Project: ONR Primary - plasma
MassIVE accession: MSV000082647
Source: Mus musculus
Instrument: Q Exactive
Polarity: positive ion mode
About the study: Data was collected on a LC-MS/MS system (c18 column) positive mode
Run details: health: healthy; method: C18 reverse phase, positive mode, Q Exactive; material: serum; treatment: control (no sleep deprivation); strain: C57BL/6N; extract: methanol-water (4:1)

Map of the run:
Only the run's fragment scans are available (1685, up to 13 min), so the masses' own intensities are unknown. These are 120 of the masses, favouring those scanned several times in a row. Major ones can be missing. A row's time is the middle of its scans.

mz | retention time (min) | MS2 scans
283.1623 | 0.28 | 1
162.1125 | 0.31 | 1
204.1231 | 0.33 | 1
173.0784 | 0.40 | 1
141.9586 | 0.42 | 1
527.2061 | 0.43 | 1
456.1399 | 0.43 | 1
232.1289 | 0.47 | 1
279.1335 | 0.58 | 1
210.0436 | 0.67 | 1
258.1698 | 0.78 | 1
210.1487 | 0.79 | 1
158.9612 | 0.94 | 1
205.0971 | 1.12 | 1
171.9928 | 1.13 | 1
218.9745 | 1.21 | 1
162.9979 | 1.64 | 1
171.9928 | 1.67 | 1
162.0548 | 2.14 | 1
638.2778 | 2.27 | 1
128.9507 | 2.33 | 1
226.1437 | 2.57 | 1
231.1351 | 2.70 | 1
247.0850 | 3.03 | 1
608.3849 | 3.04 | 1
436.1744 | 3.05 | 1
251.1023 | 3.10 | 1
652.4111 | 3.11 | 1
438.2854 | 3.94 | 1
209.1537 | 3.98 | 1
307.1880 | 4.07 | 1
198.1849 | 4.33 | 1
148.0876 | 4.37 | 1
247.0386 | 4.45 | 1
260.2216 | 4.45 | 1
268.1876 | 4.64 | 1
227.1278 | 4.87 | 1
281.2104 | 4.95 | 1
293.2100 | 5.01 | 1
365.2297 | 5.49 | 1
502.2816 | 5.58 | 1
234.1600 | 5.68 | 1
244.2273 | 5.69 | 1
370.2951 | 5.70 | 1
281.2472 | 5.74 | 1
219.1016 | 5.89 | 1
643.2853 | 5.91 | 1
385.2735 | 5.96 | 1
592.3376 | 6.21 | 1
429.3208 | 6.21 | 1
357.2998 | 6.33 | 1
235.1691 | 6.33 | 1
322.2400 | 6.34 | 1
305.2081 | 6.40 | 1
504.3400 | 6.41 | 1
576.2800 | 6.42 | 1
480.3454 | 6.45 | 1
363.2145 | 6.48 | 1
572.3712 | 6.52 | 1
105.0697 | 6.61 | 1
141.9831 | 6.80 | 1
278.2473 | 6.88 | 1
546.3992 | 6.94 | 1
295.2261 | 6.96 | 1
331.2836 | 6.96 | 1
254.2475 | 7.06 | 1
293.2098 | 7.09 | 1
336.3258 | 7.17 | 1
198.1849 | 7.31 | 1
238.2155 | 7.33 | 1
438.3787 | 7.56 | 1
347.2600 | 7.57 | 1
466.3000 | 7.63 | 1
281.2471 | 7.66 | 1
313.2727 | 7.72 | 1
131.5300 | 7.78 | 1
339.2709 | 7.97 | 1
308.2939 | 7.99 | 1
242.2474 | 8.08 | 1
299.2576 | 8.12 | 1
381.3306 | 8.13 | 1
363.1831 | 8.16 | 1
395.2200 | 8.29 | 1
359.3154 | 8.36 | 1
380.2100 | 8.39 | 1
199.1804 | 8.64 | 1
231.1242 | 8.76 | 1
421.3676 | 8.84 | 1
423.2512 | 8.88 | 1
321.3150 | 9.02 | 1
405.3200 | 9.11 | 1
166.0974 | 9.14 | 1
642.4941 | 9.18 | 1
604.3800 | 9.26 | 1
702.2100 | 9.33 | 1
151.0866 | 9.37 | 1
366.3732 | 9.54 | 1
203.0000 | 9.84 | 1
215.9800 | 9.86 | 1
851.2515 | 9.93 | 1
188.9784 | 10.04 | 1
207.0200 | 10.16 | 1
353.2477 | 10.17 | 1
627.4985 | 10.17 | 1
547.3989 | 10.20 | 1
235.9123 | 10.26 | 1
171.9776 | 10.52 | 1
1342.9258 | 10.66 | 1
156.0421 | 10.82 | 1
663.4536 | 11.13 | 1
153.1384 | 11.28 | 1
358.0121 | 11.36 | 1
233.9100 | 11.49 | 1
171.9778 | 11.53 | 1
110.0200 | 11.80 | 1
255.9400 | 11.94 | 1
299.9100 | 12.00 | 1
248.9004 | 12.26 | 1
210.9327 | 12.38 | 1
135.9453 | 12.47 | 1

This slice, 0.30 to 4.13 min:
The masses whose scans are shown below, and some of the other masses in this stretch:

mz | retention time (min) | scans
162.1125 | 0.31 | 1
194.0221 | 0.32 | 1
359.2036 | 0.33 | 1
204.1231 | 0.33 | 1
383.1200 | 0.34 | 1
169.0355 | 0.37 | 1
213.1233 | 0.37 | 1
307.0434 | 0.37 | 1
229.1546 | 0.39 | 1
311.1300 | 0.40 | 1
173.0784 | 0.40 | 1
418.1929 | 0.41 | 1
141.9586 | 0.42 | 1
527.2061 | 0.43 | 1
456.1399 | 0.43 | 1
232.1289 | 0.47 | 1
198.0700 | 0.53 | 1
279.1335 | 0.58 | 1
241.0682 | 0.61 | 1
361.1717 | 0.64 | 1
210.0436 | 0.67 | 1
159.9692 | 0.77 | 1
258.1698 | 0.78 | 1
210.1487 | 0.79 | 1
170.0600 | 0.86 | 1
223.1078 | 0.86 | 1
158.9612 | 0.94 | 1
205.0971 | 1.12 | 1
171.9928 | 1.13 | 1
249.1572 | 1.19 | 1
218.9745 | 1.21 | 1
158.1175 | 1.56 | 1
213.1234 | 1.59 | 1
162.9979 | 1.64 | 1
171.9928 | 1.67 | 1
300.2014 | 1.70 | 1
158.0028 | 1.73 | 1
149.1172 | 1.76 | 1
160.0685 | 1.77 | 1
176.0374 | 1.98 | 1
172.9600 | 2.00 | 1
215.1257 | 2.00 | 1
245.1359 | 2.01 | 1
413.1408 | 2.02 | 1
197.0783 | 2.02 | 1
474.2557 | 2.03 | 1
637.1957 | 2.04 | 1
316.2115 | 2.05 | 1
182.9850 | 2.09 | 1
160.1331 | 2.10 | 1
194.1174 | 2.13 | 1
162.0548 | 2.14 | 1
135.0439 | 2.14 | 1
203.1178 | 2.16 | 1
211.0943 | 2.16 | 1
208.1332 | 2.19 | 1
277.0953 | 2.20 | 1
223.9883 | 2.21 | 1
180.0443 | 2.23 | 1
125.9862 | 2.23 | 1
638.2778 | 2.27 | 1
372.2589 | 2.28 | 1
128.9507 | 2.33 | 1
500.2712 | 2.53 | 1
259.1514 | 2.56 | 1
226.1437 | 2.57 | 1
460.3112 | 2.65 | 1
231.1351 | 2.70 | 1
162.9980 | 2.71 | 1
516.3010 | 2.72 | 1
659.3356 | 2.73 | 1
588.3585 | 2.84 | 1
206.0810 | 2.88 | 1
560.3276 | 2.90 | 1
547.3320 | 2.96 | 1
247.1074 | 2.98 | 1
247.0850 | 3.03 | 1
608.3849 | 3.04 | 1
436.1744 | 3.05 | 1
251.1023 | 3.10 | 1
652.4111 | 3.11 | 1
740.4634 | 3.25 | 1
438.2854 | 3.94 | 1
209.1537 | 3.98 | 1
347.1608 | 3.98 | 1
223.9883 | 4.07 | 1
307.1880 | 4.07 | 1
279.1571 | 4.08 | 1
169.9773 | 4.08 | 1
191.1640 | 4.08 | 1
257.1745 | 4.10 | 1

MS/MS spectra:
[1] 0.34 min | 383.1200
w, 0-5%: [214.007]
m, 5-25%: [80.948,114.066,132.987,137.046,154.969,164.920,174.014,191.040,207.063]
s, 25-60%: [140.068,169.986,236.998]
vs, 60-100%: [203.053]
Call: Fragments with one fitting formula: 137.046 C5H5N4O+, 114.066 C4H8N3O+.

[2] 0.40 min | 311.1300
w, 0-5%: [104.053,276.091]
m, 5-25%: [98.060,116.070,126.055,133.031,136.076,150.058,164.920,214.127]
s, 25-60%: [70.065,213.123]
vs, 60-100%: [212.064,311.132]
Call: Fragments with one fitting formula: 98.060 C5H8NO+, 70.065 C4H8N+. Possible markers: 70.065 (proline immonium).

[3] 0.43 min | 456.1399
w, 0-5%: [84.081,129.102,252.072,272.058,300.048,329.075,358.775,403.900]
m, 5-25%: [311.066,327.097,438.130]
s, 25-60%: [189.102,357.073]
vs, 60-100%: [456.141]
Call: Candidate ion formulas, none certain: C23H26N3O3S2+, score 0.18. Mass differences fit H2O to 438.130, C5H7NO3 to 327.097. Fragments with one fitting formula: 84.081 C5H10N+.

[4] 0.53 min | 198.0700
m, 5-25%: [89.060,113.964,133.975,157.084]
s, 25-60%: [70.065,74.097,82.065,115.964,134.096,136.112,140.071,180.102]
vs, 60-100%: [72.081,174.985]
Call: Fragments with one fitting formula: 82.065 C5H8N+, 72.081 C4H10N+, 70.065 C4H8N+. Possible markers: 70.065 (proline immonium).

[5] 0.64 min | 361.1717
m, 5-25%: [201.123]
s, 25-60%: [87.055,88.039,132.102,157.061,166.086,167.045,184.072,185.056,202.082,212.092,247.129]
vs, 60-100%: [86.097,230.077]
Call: Fragments with one fitting formula: 157.061 C6H9N2O3+, 132.102 C6H14NO2+, 88.039 C3H6NO2+, 87.055 C3H7N2O+, 86.097 C5H12N+.

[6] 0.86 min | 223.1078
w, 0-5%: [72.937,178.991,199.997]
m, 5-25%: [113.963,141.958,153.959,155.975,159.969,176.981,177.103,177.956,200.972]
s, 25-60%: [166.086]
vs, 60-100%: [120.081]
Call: Likely Glycyl-phenylalanine, NCC(=O)NC(Cc1ccccc1)C(=O)O or a close isomer (C11H14N2O3, [M+H]+). Likely class: Carboxylic acids and derivatives.
Fragment ions: 120.081 = C8H10N+; 166.086 = C9H12NO2+; 177.103 = C10H13N2O+

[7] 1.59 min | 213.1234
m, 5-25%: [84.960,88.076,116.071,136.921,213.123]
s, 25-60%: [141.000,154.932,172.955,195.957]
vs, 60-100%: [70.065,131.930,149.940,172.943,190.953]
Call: Best ion formula, uncertain: C10H17N2O3+. This spectrum alone may not be enough to confirm it. Some main peaks are unassigned, so the spectrum may be mixed.

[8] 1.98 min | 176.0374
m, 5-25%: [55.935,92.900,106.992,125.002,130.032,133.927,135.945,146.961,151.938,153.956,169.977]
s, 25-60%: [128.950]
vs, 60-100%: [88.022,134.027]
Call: Tentatively CC(=O)N1CSCC1C(=O)O (C6H9NO3S, [M+H]+).
Structure candidates for C6H9NO3S [M+H]+, most likely first: CC(=O)N1CSCC1C(=O)O (0.68); N-Acetyl-thiaproline, CC(=O)N1CCSC1C(=O)O (0.07); not listed (0.25)
Fragment ions: 88.022 = C3H6NS+; 130.032 = C5H8NOS+; 134.027 = C4H8NO2S+

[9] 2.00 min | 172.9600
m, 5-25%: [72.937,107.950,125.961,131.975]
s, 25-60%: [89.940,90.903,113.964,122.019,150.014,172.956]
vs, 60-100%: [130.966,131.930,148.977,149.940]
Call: Reads as inorganic or metal-containing ion.

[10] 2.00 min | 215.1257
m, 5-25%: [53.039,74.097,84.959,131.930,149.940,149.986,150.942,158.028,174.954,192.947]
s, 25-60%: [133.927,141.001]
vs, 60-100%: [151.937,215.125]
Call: Fragments with one fitting formula: 74.097 C4H12N+.

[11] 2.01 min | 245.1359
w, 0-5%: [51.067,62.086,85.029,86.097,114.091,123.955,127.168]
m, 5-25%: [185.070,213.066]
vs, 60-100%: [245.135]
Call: Composition C10H22NaO5+; not identified further. This ion alone may not settle the call.

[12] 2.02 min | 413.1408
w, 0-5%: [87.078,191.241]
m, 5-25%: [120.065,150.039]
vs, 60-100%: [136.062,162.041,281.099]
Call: [M+H]+ of C15H20N6O8, probably N6-Threonylcarbamoyladenosine, CC(O)C(NC(=O)Nc1ncnc2c1ncn2C1OC(CO)C(O)C1O)C(=O)O. Likely class: Purine nucleosides.
Structure candidates for C15H20N6O8 [M+H]+, most likely first: N6-Threonylcarbamoyladenosine, CC(O)C(NC(=O)Nc1ncnc2c1ncn2C1OC(CO)C(O)C1O)C(=O)O (0.76); not listed (0.24)
Fragment ions: 120.065 = C4H10NO3+; 136.062 = C5H6N5+ protonated adenine; 150.039 = C4H8NO5+; 162.041 = C6H4N5O+; 281.099 = C10H13N6O4+

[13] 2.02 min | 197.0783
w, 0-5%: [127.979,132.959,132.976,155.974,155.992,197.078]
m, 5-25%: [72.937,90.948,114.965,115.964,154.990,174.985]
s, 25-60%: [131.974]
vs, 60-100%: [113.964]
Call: Reads as inorganic or metal-containing ion.

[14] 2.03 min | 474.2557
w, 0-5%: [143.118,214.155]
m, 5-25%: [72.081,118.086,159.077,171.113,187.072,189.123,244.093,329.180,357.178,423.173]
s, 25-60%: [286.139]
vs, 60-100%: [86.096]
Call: Tentatively CC(C)CC(N)C(=O)NC(C)C(=O)NCC(=O)NC(CC(=O)O)C(=O)NC(C(=O)O)C(C)C or a related isomer (C20H35N5O8, [M+H]+). Likely class: Polypeptides.
Fragment ions: 72.081 = C4H10N+; 86.096 = C5H12N+; 118.086 = C5H12NO2+; 143.118 = C7H15N2O+; 159.077 = C6H11N2O3+; 171.113 = C8H15N2O2+; 187.072 = C7H11N2O4+; 189.123 = C8H17N2O3+; 214.155 = C10H20N3O2+; 244.093 = C9H14N3O5+; 286.139 = C12H20N3O5+; 357.178 = C15H25N4O6+

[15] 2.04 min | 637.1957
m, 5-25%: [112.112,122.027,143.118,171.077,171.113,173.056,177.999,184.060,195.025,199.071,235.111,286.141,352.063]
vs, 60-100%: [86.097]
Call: Likely formula C23H36N6O11S2 ([M+H]+, ion C23H37N6O11S2+).
Fragment ions: 86.097 = C5H12N+; 112.112 = C7H14N+; 122.027 = C3H8NO2S+; 143.118 = C7H15N2O+; 171.077 = C7H11N2O3+; 171.113 = C8H15N2O2+; 184.060 = C8H10NO4+; 199.071 = C8H11N2O4+

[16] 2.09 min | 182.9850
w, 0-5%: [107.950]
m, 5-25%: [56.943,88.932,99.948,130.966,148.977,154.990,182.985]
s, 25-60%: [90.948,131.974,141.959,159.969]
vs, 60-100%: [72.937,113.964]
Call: Reads as inorganic or metal-containing ion.

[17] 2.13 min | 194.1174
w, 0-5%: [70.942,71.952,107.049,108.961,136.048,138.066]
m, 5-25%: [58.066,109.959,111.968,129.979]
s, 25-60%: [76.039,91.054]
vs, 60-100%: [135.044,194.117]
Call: Composition C11H16NO2+; not identified further. A better scan would help confirm this.
Fragment ions: 58.066 = C3H8N+; 76.039 = C2H6NO2+; 91.054 = C7H7+; 107.049 = C7H7O+; 135.044 = C8H7O2+; 194.117 = C11H16NO2+ (precursor)

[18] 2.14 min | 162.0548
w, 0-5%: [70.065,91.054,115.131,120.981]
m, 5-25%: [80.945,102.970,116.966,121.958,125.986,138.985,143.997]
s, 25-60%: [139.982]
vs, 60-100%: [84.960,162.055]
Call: Reads as magnesium adduct ion (MgC3H12N3OS+).

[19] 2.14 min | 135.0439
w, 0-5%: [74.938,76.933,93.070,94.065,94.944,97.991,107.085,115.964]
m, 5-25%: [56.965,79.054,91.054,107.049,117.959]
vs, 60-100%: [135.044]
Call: Composition C8H7O2+; not identified further. A better scan would help confirm this.

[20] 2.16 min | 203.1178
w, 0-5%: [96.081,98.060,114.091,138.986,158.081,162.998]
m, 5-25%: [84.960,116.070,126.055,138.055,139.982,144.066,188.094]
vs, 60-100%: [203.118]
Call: Fragments with one fitting formula: 98.060 C5H8NO+, 96.081 C6H10N+.

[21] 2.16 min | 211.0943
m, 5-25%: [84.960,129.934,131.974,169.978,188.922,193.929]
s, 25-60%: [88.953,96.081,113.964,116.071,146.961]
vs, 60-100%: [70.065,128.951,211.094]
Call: Reads as inorganic or metal-containing ion. A better scan would help confirm this.

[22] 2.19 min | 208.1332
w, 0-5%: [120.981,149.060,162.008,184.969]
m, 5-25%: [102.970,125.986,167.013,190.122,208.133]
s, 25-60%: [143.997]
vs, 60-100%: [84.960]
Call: Best ion formula, uncertain: C12H18NO2+. This ion alone may not settle the call. Some main peaks are unassigned, so the spectrum may be mixed.

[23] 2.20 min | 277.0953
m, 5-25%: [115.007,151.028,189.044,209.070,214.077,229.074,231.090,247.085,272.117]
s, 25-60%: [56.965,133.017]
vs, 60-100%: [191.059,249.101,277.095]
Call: Reads as calcium adduct ion (CaC10H21O6+).

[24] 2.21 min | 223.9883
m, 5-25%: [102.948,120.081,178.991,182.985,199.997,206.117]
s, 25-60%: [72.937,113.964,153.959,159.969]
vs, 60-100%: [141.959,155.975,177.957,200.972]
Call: Reads as inorganic or metal-containing ion.

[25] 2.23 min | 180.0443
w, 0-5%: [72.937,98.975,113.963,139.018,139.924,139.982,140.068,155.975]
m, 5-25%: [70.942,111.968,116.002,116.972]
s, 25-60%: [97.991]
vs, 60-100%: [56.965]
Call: Reads as calcium adduct ion (CaC6H10N3O+).

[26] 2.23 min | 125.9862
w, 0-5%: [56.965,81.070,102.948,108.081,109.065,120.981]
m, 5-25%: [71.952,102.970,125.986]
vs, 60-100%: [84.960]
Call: Reads as calcium adduct ion (CaC3H4NO2+).

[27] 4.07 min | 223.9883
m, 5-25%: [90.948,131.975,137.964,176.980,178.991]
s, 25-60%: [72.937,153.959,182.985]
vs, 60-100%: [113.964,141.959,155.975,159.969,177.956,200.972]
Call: Reads as inorganic or metal-containing ion.

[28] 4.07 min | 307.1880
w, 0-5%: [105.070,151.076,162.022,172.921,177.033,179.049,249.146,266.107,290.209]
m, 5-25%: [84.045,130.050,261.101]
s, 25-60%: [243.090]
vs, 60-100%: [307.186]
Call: Fragments with one fitting formula: 130.050 C5H8NO3+, 105.070 C8H9+, 84.045 C4H6NO+. Possible markers: 84.045 (glutamate or glutamine fragment).

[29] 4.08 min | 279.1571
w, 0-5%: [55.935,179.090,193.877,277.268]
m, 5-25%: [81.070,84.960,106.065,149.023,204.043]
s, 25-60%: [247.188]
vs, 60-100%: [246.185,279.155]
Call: Composition C14H24NaO4+; not identified further. This ion alone may not settle the call.

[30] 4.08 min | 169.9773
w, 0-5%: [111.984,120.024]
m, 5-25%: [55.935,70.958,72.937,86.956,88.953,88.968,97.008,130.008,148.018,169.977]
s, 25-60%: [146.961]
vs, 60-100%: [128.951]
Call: Reads as inorganic or metal-containing ion.

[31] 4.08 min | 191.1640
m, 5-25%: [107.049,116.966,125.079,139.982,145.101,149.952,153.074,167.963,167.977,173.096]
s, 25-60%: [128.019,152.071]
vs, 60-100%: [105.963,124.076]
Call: Best ion formula, uncertain: C10H23O3+. This spectrum alone may not be enough to confirm it. Some main peaks are unassigned, so the spectrum may be mixed.

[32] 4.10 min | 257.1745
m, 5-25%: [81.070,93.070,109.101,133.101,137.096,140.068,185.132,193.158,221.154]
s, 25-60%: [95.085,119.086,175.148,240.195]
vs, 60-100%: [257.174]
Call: A weak lead: FA 14:2;O2, C14H24O4, [M+H]+.
Fragment ions: 81.070 = C6H9+; 93.070 = C7H9+; 95.085 = C7H11+; 109.101 = C8H13+; 119.086 = C9H11+; 133.101 = C10H13+; 137.096 = C9H13O+; 175.148 = C13H19+; 185.132 = C14H17+; 193.158 = C13H21O+; 221.154 = C14H21O2+; 257.174 = C14H25O4+ (precursor)

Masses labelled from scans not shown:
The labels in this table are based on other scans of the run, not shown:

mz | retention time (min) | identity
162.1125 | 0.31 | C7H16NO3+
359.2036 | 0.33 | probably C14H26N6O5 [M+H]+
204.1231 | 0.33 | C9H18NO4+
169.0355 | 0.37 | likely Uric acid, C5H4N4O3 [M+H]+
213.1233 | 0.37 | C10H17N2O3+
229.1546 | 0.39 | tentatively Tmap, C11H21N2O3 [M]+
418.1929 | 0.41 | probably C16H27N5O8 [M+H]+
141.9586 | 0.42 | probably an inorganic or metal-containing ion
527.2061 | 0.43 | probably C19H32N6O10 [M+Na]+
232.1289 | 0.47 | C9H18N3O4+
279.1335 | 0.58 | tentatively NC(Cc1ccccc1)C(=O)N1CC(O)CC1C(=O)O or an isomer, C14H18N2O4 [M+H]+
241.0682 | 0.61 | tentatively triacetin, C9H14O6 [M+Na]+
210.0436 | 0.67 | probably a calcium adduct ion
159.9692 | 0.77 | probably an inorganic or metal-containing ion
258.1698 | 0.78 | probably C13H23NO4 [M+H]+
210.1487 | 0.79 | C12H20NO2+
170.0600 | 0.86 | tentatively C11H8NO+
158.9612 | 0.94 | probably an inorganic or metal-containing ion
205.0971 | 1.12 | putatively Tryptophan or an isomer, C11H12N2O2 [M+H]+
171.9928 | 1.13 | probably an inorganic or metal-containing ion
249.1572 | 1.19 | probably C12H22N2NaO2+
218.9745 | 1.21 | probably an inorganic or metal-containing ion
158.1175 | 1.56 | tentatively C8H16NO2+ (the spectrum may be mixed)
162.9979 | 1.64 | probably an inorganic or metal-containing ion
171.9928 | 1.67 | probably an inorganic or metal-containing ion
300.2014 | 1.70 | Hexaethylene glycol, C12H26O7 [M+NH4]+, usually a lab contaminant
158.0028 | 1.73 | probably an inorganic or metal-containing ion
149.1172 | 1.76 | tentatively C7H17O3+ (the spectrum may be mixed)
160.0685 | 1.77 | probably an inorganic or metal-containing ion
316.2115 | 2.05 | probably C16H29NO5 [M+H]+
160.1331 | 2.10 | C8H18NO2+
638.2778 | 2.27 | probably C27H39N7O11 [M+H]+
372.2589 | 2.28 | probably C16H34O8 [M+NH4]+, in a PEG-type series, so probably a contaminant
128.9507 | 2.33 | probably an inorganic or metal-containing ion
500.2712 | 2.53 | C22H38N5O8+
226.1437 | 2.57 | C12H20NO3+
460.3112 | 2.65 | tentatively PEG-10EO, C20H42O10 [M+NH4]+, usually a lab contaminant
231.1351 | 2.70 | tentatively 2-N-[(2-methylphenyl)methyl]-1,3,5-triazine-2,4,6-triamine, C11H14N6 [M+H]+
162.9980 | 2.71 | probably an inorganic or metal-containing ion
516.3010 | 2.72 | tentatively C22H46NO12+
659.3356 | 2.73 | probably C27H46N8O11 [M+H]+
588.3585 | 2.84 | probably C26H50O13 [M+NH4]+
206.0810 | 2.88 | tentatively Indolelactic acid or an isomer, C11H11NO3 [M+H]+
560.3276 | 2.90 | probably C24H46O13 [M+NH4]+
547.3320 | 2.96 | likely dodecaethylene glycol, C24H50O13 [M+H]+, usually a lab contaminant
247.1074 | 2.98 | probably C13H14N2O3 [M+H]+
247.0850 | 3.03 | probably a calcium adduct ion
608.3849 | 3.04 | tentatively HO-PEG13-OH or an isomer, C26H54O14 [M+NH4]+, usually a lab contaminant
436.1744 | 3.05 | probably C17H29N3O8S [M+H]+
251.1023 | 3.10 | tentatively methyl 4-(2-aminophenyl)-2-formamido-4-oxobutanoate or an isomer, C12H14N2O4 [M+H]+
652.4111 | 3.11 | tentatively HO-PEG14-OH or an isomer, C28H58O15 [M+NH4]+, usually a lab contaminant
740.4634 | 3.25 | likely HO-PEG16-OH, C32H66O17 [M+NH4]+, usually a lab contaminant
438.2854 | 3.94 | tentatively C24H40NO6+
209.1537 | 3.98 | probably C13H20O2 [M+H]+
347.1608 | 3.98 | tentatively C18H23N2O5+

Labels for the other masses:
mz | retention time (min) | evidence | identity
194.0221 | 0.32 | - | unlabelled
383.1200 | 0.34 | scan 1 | unlabelled
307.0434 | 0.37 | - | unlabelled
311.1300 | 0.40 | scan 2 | unlabelled
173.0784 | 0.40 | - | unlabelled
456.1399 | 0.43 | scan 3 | unlabelled
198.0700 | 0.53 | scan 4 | unlabelled
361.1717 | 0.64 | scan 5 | unlabelled
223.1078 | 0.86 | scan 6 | likely Glycyl-phenylalanine or an isomer, C11H14N2O3 [M+H]+
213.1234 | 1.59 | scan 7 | tentatively C10H17N2O3+ (the spectrum may be mixed)
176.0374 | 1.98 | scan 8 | tentatively CC(=O)N1CSCC1C(=O)O, C6H9NO3S [M+H]+
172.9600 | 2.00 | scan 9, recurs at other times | probably an inorganic or metal-containing ion (perhaps background, or a peak's tail)
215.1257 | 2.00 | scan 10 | unlabelled
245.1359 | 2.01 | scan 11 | probably C10H22NaO5+
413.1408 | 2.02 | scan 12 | likely N6-Threonylcarbamoyladenosine, C15H20N6O8 [M+H]+
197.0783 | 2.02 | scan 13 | probably an inorganic or metal-containing ion
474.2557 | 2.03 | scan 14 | tentatively CC(C)CC(N)C(=O)NC(C)C(=O)NCC(=O)NC(CC(=O)O)C(=O)NC(C(=O)O)C(C)C or an isomer, C20H35N5O8 [M+H]+
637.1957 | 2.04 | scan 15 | probably C23H36N6O11S2 [M+H]+
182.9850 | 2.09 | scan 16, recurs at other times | probably an inorganic or metal-containing ion (perhaps background, or a peak's tail)
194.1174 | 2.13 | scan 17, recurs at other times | probably C11H16NO2+ (perhaps background, or a peak's tail)
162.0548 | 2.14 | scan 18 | probably a magnesium adduct ion
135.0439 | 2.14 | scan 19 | probably C8H7O2+
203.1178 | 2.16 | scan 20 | unlabelled
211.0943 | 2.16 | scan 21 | probably an inorganic or metal-containing ion
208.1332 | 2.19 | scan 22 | tentatively C12H18NO2+ (the spectrum may be mixed)
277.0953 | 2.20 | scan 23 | probably a calcium adduct ion
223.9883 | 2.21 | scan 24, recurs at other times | probably an inorganic or metal-containing ion (perhaps background, or a peak's tail)
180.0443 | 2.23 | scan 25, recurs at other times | probably a calcium adduct ion (perhaps background, or a peak's tail)
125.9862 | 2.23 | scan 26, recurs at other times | probably a calcium adduct ion (perhaps background, or a peak's tail)
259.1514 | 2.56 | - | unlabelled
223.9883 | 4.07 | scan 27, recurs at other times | probably an inorganic or metal-containing ion (perhaps background, or a peak's tail)
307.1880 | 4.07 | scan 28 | unlabelled
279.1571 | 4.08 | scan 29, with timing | probably [M+Na]+ of the molecule that gives 257.1745 (tentatively FA 14:2;O2)
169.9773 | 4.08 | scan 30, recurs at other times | probably an inorganic or metal-containing ion (perhaps background, or a peak's tail)
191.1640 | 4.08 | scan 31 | tentatively C10H23O3+ (the spectrum may be mixed)
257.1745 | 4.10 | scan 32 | tentatively FA 14:2;O2, C14H24O4 [M+H]+

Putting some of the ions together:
- At 4.10 min, 2 masses probably come from one molecule, tentatively FA 14:2;O2 (C14H24O4): 257.1745 [M+H]+ and 279.1571 [M+Na]+.